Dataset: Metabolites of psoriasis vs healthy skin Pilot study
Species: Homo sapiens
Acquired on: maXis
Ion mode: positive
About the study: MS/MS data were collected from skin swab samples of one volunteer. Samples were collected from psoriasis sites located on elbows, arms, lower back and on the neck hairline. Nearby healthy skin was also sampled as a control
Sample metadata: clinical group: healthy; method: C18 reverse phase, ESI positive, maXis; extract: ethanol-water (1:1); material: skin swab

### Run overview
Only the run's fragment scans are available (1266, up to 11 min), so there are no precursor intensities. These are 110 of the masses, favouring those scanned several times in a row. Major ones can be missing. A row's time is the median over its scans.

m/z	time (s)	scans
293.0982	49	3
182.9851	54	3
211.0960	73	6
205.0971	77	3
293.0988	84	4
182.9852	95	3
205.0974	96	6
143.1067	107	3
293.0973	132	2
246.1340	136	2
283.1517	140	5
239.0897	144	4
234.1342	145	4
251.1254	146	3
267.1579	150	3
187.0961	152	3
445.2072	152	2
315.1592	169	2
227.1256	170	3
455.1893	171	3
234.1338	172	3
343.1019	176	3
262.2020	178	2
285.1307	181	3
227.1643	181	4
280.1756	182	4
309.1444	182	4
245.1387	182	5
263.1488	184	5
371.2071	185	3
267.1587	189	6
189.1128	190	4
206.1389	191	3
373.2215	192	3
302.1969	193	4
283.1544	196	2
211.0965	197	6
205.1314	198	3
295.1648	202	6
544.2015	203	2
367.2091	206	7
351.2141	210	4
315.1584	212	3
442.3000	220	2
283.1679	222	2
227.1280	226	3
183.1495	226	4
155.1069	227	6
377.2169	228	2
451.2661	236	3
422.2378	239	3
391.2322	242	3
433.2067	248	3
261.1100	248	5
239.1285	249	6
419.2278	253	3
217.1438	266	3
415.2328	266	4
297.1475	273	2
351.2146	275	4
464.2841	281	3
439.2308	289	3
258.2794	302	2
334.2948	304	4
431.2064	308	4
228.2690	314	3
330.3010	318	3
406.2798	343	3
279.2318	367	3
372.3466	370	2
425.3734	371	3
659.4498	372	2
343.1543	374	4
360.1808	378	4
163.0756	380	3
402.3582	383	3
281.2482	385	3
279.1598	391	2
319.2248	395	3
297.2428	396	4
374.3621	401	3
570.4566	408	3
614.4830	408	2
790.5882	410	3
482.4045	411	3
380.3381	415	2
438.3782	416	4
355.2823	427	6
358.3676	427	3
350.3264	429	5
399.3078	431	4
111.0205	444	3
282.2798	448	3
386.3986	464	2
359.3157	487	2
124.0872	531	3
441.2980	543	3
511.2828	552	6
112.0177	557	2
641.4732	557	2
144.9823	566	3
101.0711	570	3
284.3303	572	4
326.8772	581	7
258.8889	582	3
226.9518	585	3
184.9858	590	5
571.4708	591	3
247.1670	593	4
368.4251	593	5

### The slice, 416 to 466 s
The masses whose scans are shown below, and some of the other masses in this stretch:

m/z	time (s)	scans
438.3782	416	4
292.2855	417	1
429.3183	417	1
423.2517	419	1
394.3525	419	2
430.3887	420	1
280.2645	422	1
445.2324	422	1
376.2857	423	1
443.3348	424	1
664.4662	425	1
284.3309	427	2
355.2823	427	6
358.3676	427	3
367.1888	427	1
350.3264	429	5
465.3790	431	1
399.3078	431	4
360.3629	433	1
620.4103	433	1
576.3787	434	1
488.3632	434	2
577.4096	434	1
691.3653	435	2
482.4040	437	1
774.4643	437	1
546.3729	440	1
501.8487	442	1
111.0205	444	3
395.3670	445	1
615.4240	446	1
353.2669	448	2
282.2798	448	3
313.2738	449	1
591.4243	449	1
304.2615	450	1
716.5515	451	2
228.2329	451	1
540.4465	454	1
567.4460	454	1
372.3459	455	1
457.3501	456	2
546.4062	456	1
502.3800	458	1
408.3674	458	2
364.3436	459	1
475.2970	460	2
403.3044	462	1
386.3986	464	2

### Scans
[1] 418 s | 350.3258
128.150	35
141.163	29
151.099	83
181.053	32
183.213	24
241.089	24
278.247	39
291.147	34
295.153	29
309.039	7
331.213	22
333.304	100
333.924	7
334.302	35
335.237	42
Tentative composition C19H44NO4+. A better scan would help confirm this.

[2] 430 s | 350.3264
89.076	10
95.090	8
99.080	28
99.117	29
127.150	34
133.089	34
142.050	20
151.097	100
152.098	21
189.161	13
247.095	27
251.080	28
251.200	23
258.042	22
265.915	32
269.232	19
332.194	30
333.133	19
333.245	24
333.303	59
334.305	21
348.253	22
Ion C19H44NO4+, likely [M+NH4]+ of C19H40O4; structure open.

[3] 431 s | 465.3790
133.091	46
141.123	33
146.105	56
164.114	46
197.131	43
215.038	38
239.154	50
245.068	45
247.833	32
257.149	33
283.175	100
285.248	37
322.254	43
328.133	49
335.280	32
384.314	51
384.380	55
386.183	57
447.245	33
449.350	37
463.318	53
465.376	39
Tentative composition C25H53O7+. Much of the strong signal is not assigned to this ion.

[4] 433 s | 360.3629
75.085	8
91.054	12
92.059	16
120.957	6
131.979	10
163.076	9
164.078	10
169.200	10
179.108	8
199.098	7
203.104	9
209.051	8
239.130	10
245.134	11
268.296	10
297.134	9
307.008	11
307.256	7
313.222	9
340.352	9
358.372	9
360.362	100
Tentative composition C25H46N+.

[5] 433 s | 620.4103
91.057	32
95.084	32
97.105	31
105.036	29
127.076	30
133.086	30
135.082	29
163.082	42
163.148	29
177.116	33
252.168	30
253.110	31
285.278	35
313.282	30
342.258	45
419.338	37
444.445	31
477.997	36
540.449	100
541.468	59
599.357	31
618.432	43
Fragments with one fitting formula: 163.148 C12H19+, 133.086 C6H13O3+. Often a marker: 133.086 (polyethylene glycol unit); isomers are possible.

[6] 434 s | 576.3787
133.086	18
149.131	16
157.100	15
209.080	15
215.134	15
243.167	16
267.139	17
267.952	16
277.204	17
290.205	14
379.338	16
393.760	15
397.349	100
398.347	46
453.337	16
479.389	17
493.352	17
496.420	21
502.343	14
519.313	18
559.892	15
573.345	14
Mass differences fit SO3 to 496.420. Fragments with one fitting formula: 133.086 C6H13O3+. Often a marker: 133.086 (polyethylene glycol unit); isomers are possible.

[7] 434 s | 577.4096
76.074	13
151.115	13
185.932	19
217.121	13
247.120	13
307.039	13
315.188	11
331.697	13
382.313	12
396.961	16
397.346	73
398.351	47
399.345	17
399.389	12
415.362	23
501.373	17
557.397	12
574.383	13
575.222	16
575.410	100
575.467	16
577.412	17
Tentative composition C34H57O7+. Much of the strong signal is not assigned to this ion.

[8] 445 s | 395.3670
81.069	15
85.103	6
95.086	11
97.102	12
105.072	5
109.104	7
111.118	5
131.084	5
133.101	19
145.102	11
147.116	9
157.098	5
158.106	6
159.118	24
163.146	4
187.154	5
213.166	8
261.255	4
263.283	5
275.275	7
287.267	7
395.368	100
Tentative composition C29H47+.

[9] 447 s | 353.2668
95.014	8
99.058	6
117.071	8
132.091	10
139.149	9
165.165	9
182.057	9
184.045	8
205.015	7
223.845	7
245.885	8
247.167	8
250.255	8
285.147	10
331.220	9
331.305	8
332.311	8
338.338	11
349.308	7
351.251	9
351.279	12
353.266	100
Tentative composition C19H38NaO4+. This ion alone may not settle the call.

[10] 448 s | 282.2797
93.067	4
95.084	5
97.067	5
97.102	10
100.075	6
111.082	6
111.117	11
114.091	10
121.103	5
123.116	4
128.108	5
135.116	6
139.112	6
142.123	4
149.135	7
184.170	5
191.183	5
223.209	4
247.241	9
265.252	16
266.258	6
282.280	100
A weak lead: FA 18:1 amide, C18H35NO, [M+H]+.

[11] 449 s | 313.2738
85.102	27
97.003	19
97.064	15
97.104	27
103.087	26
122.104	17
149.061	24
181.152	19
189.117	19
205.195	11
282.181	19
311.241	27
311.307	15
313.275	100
Tentative composition C19H37O3+. A better scan would help confirm this.

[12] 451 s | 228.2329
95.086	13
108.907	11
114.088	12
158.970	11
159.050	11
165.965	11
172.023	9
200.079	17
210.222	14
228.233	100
Tentative composition C14H30NO+.

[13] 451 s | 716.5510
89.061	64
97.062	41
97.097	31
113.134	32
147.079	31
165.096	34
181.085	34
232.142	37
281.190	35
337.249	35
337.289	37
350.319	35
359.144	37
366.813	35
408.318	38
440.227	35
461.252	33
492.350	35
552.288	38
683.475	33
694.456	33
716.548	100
Tentative composition C36H78NO12+. A better scan would help confirm this.

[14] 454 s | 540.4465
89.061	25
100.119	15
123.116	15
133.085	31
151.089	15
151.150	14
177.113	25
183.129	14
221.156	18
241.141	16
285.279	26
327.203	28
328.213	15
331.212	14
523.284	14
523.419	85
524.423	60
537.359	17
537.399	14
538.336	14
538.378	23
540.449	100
Tentative composition C28H62NO8+. A better scan would help confirm this.

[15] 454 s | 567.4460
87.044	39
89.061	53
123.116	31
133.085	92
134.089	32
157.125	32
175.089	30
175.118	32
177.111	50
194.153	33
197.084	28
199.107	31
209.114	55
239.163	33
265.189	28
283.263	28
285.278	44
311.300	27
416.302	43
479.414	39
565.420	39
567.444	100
Tentative composition C30H63O9+. A better scan would help confirm this.

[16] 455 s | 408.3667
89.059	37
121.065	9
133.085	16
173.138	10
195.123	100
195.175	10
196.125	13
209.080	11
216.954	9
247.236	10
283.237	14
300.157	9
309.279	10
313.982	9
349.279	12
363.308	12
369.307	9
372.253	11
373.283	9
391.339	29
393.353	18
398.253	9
Tentative composition C22H50NO5+. A better scan would help confirm this.

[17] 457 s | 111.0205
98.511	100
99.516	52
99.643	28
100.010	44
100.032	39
Tentative composition C2H8O3P+. A better scan would help confirm this. Much of the strong signal is not assigned to this ion.

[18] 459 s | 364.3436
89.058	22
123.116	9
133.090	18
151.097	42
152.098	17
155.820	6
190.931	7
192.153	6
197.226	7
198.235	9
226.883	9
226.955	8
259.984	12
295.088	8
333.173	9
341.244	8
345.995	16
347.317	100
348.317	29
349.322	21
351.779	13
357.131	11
Tentative composition C20H46NO4+. A better scan would help confirm this.

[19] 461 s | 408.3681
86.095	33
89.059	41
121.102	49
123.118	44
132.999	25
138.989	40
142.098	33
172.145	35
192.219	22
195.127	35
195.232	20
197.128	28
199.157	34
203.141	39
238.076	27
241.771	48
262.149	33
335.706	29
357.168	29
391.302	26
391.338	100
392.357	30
Tentative composition C22H50NO5+.

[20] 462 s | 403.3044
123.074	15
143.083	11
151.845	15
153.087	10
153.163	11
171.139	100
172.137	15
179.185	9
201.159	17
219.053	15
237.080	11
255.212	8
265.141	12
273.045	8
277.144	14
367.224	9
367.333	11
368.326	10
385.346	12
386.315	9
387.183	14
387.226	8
Tentative composition C22H43O6+. A better scan would help confirm this. Much of the strong signal is not assigned to this ion.

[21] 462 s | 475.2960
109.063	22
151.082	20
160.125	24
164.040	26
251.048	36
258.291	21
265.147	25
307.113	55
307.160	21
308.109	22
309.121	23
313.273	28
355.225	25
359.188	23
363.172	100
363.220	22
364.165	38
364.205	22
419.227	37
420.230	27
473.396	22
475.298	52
Tentative composition C28H44O4P+. A better scan would help confirm this. Much of the strong signal is not assigned to this ion.

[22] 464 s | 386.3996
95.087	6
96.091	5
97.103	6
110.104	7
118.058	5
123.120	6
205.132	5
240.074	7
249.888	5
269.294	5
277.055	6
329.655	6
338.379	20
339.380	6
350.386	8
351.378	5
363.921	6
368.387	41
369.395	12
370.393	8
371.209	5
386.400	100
Composition C24H52NO2+; not identified further.

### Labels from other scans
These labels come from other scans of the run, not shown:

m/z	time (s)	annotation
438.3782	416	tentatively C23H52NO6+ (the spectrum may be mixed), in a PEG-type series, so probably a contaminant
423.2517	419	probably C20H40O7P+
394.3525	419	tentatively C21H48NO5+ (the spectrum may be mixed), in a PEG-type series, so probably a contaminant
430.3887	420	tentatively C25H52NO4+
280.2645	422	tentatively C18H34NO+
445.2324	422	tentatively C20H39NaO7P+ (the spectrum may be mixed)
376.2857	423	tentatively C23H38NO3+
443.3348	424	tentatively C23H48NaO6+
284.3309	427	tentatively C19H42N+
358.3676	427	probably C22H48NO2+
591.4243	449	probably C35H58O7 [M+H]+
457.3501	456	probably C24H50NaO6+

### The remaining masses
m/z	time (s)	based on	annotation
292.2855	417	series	likely a PEG-type polymer or detergent, in a series 44.026 Da apart in neutral mass
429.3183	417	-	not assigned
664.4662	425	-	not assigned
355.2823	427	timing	probably [M+Na]+ of the molecule that gives 350.3264 (C19H40O4), in a PEG-type series, so probably a contaminant
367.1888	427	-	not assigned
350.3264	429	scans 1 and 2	probably C19H40O4 [M+NH4]+, in a PEG-type series, so probably a contaminant
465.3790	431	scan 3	tentatively C25H53O7+ (the spectrum may be mixed)
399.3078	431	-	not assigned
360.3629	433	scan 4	tentatively C25H46N+
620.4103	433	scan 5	not assigned
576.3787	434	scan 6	not assigned
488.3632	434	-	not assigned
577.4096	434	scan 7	tentatively C34H57O7+ (the spectrum may be mixed)
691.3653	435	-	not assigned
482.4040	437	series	likely a PEG-type polymer or detergent, in a series 44.026 Da apart in neutral mass
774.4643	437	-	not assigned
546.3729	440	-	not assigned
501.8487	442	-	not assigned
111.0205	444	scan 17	tentatively C2H8O3P+ (the spectrum may be mixed)
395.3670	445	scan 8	tentatively C29H47+
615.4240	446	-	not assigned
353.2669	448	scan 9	tentatively C19H38NaO4+
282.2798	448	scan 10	tentatively FA 18:1 amide, C18H35NO [M+H]+, usually a lab contaminant
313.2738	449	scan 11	tentatively C19H37O3+
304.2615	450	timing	probably [M+Na]+ of the molecule that gives 282.2798 (tentatively FA 18:1 amide), usually a lab contaminant
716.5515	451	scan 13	tentatively C36H78NO12+
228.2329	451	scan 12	tentatively C14H30NO+
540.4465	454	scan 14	tentatively C28H62NO8+
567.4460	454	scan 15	tentatively C30H63O9+
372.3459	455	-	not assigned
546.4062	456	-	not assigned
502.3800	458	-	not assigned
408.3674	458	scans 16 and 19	tentatively C22H50NO5+
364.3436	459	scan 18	tentatively C20H46NO4+
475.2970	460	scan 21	tentatively C28H44O4P+ (the spectrum may be mixed)
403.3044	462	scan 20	tentatively C22H43O6+ (the spectrum may be mixed)
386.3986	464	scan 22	probably C24H52NO2+

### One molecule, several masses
- At 429 s, 2 masses probably come from one molecule, C19H40O4, in a PEG-type series, so probably a contaminant: 350.3264 [M+NH4]+ and 355.2823 [M+Na]+.
- At 448 s, 2 masses probably come from one molecule, tentatively FA 18:1 amide (C18H35NO), usually a lab contaminant: 282.2798 [M+H]+ and 304.2615 [M+Na]+.